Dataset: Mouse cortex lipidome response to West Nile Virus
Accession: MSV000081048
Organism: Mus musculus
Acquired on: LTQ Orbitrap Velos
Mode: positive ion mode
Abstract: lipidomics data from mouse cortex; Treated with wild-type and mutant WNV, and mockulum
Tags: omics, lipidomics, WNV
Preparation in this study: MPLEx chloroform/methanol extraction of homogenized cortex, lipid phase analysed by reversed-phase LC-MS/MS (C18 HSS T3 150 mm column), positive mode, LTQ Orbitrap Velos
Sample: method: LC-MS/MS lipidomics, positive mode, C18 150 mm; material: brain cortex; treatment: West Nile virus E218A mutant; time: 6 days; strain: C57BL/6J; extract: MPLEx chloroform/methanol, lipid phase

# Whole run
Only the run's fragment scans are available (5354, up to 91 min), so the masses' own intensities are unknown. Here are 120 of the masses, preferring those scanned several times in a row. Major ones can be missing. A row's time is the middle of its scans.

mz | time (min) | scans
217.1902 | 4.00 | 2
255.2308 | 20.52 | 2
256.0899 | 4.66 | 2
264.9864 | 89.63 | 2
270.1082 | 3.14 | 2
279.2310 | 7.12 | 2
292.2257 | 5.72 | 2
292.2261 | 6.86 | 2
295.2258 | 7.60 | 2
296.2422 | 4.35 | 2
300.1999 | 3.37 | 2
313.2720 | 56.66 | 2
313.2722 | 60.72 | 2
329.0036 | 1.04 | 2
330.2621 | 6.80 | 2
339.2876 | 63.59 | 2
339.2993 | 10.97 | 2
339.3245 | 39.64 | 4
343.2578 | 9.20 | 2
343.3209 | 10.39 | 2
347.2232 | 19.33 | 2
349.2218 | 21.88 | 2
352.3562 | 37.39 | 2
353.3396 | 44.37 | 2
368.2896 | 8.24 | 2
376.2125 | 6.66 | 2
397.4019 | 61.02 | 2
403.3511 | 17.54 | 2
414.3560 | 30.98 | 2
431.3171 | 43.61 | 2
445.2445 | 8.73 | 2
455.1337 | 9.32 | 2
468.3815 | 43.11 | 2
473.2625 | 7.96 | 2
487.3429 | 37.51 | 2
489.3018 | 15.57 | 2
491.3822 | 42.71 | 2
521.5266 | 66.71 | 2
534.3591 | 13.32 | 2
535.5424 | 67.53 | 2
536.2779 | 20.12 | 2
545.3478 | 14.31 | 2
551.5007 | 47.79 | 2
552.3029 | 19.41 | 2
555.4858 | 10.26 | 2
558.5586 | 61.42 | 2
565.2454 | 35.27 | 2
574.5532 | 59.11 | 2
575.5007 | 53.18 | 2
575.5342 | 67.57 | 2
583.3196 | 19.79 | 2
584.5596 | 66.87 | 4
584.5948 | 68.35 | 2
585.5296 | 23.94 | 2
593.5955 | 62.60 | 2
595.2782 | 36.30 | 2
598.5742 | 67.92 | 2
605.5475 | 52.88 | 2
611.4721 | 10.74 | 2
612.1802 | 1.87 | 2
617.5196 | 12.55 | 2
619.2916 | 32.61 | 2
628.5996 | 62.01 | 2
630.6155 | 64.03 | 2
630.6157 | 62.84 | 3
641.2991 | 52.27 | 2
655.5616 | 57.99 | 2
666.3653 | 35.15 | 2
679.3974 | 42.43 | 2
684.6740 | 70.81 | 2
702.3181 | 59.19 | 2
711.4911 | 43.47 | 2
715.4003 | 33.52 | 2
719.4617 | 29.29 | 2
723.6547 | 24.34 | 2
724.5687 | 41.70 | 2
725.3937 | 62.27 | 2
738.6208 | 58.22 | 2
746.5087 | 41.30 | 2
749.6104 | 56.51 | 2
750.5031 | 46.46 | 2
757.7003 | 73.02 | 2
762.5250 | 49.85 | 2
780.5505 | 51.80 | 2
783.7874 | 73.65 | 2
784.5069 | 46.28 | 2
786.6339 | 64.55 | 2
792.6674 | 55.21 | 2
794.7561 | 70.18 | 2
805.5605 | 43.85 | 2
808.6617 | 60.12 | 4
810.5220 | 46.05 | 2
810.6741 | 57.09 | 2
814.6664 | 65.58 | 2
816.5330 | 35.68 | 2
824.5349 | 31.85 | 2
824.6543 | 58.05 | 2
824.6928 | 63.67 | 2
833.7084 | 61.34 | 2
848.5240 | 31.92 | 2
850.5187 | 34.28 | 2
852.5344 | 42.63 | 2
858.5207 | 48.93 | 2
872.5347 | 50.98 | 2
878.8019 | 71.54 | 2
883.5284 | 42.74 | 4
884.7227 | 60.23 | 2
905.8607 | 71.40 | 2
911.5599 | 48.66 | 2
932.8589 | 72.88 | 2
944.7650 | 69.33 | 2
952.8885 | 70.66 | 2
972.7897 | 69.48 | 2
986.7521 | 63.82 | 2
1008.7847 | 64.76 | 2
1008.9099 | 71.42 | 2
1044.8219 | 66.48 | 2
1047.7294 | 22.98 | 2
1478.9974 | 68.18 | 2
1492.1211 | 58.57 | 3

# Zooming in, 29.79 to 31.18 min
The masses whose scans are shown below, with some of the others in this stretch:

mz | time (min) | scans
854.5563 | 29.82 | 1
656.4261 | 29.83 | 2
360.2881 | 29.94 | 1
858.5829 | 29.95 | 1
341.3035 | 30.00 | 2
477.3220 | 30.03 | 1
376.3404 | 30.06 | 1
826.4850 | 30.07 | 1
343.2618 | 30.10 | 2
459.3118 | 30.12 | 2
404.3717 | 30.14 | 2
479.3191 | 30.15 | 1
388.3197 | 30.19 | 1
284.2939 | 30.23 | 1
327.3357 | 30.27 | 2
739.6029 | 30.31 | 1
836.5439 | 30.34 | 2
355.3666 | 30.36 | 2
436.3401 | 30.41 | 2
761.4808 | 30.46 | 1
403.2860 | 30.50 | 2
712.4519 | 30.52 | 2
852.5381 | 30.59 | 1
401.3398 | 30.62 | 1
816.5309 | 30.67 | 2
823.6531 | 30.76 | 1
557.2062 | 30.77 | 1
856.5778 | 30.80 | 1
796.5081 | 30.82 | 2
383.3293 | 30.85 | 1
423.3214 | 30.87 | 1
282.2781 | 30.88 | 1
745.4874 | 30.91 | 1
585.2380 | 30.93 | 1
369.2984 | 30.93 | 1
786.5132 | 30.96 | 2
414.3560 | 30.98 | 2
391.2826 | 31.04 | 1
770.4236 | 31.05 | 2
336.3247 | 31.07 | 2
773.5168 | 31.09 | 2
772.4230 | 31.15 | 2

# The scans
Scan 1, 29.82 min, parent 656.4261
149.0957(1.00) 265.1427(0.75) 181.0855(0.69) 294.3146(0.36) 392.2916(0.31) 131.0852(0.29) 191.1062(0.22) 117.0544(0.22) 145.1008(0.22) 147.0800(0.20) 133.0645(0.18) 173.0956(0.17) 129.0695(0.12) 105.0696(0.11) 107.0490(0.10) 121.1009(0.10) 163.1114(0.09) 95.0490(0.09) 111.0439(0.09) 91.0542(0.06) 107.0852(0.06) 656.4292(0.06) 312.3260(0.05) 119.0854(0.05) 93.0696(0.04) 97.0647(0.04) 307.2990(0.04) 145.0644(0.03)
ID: Candidate ion formulas, none certain: C35H63NO8P+ 0.59. The first would be C35H62NO8P as [M+H]+. Under C35H63NO8P+: fragment formulas: 392.2916 C20H43NO4P+, 312.3260 C20H42NO+, 294.3146 C20H40N+, 265.1427 C15H21O4+, 191.1062 C12H15O2+, 181.0855 C10H13O3+, 173.0956 C12H13O+, 163.1114 C11H15O+, 149.0957 C10H13O+, 147.0800 C10H11O+, 145.1008 C11H13+, 133.0645 C9H9O+, 131.0852 C10H11+, 129.0695 C10H9+, 121.1009 C9H13+, 119.0854 C9H11+, 117.0544 C5H9O3+, 111.0439 C6H7O2+, 107.0852 C8H11+, 107.0490 C7H7O+, 105.0696 C8H9+, 95.0490 C6H7O+, 91.0542 C7H7+. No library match.

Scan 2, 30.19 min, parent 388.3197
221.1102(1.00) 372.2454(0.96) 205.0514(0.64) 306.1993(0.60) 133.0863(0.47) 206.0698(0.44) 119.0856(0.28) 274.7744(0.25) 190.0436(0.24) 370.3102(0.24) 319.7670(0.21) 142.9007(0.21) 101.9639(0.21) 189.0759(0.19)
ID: Tentative composition C25H42NO2+. A better scan would help confirm this.

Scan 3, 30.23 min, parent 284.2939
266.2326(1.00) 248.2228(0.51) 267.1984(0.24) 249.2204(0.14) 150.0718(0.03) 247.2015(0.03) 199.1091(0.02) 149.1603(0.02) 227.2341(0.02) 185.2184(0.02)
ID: Tentative composition C18H38NO+. Much of the strong signal is not assigned to this ion.

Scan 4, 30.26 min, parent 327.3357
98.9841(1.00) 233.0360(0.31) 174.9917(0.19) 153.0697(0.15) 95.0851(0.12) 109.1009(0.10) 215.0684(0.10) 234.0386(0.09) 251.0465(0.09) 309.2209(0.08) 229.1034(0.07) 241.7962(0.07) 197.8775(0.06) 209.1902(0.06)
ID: Small ions: 109.1009 C8H13+, 95.0851 C7H11+. Formula: undetermined. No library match.

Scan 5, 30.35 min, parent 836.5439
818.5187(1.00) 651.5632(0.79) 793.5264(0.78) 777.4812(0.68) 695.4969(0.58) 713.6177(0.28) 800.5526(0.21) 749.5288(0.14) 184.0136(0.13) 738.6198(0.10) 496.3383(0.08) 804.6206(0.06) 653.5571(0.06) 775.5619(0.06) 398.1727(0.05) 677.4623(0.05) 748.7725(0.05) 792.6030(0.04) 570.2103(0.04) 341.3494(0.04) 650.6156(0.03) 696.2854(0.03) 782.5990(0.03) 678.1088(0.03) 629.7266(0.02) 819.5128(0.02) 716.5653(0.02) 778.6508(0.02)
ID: Composition C46H79NO10P+; not identified further. A better scan would help confirm this.

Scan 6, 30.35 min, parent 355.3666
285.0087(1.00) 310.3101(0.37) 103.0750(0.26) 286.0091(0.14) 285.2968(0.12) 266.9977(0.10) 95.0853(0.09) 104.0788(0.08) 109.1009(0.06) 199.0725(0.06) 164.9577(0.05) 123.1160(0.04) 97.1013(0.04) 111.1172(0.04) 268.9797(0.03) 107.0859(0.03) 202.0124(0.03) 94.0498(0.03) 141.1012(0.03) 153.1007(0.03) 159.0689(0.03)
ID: Reads as siloxane background ion.

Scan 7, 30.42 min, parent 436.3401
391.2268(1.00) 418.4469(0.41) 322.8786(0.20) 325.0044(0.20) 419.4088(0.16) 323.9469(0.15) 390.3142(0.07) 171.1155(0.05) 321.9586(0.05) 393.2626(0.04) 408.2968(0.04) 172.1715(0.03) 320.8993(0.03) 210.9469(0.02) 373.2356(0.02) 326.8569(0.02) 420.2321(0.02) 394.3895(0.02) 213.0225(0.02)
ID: Tentative composition C26H46NO4+. Much of the strong signal is not assigned to this ion.

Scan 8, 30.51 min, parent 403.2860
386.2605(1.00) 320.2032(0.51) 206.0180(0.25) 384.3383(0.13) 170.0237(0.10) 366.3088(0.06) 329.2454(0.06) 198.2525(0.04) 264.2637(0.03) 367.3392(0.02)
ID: Precursor loses NH3 to 386.2605. Candidate ion formulas, none certain: C23H39N4S+ 0.14. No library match.

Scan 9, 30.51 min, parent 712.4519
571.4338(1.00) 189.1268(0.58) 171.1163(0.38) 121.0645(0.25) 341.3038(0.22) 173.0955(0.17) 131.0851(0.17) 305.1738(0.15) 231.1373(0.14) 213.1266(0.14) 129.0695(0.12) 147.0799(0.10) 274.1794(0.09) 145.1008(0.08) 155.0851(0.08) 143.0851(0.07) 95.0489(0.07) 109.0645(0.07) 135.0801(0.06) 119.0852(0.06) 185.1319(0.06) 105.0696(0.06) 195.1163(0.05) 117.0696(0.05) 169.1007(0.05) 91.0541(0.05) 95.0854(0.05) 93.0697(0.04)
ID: Tentative composition C38H67NO9P+.
Fragment ions: m/z 91.0541 C7H7+ | m/z 93.0697 C7H9+ | m/z 95.0489 C6H7O+ | m/z 95.0854 C7H11+ | m/z 105.0696 C8H9+ | m/z 109.0645 C7H9O+ | m/z 117.0696 C9H9+ | m/z 119.0852 C9H11+ | m/z 121.0645 C8H9O+ | m/z 129.0695 C10H9+ | m/z 131.0851 C10H11+ | m/z 135.0801 C9H11O+ | m/z 143.0851 C11H11+ | m/z 145.1008 C11H13+ | m/z 147.0799 C10H11O+ | m/z 155.0851 C12H11+ | m/z 169.1007 C13H13+ | m/z 171.1163 C13H15+ | m/z 173.0955 C12H13O+ | m/z 185.1319 C14H17+ | m/z 189.1268 C13H17O+ | m/z 195.1163 C15H15+ | m/z 213.1266 C15H17O+ | m/z 231.1373 C15H19O2+ | m/z 274.1794 C17H24NO2+ | m/z 305.1738 C18H25O4+ | m/z 341.3038 C21H41O3+ | m/z 571.4338 C36H59O5+

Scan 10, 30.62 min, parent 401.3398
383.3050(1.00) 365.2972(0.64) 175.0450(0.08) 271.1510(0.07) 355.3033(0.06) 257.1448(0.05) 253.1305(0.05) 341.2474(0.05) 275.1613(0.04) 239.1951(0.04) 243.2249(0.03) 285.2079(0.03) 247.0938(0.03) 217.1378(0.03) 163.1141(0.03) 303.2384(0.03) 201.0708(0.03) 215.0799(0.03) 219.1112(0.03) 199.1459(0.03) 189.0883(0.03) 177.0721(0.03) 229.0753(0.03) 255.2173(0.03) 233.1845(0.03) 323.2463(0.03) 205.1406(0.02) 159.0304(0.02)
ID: Tentative composition C27H45O2+. A better scan would help confirm this. Much of the strong signal is not assigned to this ion.

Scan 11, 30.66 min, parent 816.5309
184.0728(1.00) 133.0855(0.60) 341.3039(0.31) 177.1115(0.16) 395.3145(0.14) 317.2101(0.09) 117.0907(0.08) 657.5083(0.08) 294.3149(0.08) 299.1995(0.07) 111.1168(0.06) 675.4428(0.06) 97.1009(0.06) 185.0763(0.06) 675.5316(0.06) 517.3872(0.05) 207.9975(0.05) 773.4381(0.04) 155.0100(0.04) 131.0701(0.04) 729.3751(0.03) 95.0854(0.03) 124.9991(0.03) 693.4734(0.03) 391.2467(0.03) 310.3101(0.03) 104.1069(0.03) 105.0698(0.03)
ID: Small ions: 133.0855 C6H13O3+, 117.0907 C6H13O2+, 111.1168 C8H15+, 97.1009 C7H13+. Possible markers: 133.0855 (polyethylene glycol unit). Formula: undetermined. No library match.

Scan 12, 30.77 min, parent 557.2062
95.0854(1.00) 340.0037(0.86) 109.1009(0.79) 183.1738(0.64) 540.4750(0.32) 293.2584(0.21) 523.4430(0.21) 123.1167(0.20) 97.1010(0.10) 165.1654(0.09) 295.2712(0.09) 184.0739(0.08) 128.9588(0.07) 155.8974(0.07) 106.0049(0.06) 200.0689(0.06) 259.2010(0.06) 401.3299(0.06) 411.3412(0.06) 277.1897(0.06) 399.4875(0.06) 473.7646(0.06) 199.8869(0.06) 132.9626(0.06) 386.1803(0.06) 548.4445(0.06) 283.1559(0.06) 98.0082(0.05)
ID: Small ions: 123.1167 C9H15+, 109.1009 C8H13+, 97.1010 C7H13+, 95.0854 C7H11+. Formula: undetermined. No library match.

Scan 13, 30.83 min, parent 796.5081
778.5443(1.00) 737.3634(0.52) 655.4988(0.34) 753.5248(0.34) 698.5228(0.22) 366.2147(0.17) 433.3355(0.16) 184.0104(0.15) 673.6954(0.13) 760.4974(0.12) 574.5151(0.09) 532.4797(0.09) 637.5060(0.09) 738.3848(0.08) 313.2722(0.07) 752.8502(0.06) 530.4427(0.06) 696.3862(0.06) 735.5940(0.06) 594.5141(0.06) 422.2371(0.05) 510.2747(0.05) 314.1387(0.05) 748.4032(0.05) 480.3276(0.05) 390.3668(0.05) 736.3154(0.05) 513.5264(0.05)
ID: Tentative composition C43H75NO10P+. A better scan would help confirm this.

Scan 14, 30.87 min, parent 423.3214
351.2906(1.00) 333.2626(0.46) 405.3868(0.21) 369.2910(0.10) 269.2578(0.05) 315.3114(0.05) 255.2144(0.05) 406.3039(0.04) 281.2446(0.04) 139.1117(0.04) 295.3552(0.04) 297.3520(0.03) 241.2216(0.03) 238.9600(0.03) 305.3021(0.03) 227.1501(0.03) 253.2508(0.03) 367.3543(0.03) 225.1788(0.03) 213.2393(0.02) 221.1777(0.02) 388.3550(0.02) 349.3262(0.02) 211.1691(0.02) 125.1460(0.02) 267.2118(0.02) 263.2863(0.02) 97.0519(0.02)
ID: Tentative composition C27H44NaO2+. This ion alone may not settle the call. Much of the strong signal is not assigned to this ion.

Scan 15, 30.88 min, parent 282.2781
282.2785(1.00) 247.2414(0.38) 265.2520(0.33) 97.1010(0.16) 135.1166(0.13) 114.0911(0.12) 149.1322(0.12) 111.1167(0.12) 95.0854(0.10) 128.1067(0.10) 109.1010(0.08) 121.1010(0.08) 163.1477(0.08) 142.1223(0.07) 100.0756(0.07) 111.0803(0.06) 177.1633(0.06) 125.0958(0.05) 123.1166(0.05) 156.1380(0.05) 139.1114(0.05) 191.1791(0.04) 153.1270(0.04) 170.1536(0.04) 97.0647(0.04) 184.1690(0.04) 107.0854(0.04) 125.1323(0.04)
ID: A weak lead: FA 18:1 amide, C18H35NO, [M+H]+.
Fragment ions: m/z 95.0854 C7H11+ | m/z 97.0647 C6H9O+ | m/z 97.1010 C7H13+ | m/z 100.0756 C5H10NO+ | m/z 107.0854 C8H11+ | m/z 109.1010 C8H13+ | m/z 111.0803 C7H11O+ | m/z 111.1167 C8H15+ | m/z 114.0911 C6H12NO+ | m/z 121.1010 C9H13+ | m/z 123.1166 C9H15+ | m/z 125.0958 C8H13O+ | m/z 125.1323 C9H17+ | m/z 128.1067 C7H14NO+ | m/z 135.1166 C10H15+ | m/z 139.1114 C9H15O+ | m/z 142.1223 C8H16NO+ | m/z 149.1322 C11H17+ | m/z 153.1270 C10H17O+ | m/z 156.1380 C9H18NO+ | m/z 170.1536 C10H20NO+ | m/z 184.1690 C11H22NO+ | m/z 247.2414 C18H31+ | m/z 265.2520 C18H33O+ | m/z 282.2785 precursor

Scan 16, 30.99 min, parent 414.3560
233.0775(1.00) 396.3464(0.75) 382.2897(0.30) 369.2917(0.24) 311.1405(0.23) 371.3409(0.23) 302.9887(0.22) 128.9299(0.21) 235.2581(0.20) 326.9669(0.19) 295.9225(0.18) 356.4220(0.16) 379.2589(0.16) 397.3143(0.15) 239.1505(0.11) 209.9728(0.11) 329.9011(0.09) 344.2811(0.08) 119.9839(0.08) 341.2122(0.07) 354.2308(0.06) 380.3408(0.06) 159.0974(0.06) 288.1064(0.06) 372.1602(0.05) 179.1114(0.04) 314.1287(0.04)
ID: Tentative composition C24H48NO4+.

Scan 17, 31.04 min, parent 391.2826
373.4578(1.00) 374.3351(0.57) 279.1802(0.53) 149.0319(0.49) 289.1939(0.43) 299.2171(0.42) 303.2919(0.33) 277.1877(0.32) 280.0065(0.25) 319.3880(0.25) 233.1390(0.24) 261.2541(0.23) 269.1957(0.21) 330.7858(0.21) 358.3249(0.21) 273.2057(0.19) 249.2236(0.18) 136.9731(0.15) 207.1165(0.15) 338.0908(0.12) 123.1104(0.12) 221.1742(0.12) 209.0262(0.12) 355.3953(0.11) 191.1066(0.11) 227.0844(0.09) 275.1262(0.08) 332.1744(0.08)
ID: Tentative composition C24H39O4+. A better scan would help confirm this.

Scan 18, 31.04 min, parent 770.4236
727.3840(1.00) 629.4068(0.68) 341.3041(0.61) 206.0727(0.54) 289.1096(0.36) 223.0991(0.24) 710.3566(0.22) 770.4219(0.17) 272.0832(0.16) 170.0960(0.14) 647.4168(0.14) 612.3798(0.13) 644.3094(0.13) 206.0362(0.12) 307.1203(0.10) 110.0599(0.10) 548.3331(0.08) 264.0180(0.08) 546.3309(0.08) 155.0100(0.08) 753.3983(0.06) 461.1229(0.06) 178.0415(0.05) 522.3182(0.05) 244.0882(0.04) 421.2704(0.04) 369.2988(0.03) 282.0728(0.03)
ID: Precursor loses C2H8NO4P to 629.4068. Small ions: 170.0960 C12H12N+, 110.0599 C6H8NO+. Formula: undetermined. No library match.

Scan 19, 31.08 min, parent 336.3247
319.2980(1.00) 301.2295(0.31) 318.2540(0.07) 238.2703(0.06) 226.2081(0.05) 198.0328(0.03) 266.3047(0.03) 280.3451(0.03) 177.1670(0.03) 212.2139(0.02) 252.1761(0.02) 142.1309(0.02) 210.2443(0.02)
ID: Tentative composition C22H42NO+.
Fragment ions: m/z 319.2980 C22H39O+

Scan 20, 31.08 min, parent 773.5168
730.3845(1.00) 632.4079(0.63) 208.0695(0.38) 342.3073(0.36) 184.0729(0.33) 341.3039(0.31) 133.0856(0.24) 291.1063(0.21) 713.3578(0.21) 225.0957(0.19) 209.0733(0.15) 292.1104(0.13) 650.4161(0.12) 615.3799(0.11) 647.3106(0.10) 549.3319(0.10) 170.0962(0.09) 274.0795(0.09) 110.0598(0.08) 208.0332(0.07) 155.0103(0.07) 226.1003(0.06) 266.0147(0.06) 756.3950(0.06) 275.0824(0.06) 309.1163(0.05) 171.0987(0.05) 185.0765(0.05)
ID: Small ions: 170.0962 C12H12N+, 133.0856 C6H13O3+, 110.0598 C6H8NO+. Possible markers: 133.0856 (polyethylene glycol unit). Formula: undetermined. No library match.

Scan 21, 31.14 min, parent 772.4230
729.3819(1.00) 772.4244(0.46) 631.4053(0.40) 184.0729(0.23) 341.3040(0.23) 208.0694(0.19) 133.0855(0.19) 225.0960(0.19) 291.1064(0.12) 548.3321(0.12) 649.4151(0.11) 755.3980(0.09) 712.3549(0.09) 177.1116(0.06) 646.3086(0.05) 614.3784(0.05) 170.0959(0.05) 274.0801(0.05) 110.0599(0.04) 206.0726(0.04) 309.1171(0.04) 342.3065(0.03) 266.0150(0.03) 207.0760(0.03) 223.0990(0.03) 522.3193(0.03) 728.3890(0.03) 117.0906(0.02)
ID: Precursor loses C2H8NO4P to 631.4053. Small ions: 170.0959 C12H12N+, 133.0855 C6H13O3+. Possible markers: 133.0855 (polyethylene glycol unit). Formula: undetermined. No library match.

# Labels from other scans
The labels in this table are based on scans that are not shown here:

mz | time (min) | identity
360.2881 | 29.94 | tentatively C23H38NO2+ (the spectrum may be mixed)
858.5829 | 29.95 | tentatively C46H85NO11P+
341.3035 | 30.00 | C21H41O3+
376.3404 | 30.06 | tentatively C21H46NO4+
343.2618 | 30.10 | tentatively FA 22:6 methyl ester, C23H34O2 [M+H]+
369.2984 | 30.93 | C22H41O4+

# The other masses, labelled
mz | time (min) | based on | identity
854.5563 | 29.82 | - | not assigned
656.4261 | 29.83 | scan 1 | not assigned
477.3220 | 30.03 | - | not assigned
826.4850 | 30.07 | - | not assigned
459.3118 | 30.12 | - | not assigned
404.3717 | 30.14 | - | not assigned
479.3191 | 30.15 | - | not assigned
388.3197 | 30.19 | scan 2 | tentatively C25H42NO2+
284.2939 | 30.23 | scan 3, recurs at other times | tentatively C18H38NO+ (the spectrum may be mixed) (perhaps background, or a peak's tail)
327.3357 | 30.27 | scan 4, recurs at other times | not assigned (perhaps background, or a peak's tail)
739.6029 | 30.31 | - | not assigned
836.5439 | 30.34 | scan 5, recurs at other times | probably C46H79NO10P+ (perhaps background, or a peak's tail)
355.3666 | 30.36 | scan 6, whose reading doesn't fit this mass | not assigned
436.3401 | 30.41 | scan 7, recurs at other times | tentatively C26H46NO4+ (the spectrum may be mixed) (perhaps background, or a peak's tail)
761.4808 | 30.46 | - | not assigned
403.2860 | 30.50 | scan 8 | not assigned
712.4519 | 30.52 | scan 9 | tentatively C38H67NO9P+
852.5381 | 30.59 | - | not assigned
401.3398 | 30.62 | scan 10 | tentatively C27H45O2+ (the spectrum may be mixed)
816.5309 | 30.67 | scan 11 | not assigned
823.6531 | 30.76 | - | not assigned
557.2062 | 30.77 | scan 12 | not assigned
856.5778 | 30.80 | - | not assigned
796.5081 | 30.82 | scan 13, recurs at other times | tentatively C43H75NO10P+ (perhaps background, or a peak's tail)
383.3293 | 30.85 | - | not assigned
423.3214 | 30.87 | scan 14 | tentatively C27H44NaO2+ (the spectrum may be mixed)
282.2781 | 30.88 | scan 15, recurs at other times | tentatively FA 18:1 amide, C18H35NO [M+H]+, usually a lab contaminant (perhaps background, or a peak's tail)
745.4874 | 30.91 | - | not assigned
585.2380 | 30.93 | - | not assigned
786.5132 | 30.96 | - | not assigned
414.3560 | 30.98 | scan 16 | tentatively C24H48NO4+
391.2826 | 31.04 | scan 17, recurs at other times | tentatively C24H39O4+ (perhaps background, or a peak's tail)
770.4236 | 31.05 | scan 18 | not assigned
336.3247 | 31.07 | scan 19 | tentatively C22H42NO+
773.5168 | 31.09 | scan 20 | not assigned
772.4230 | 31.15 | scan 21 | not assigned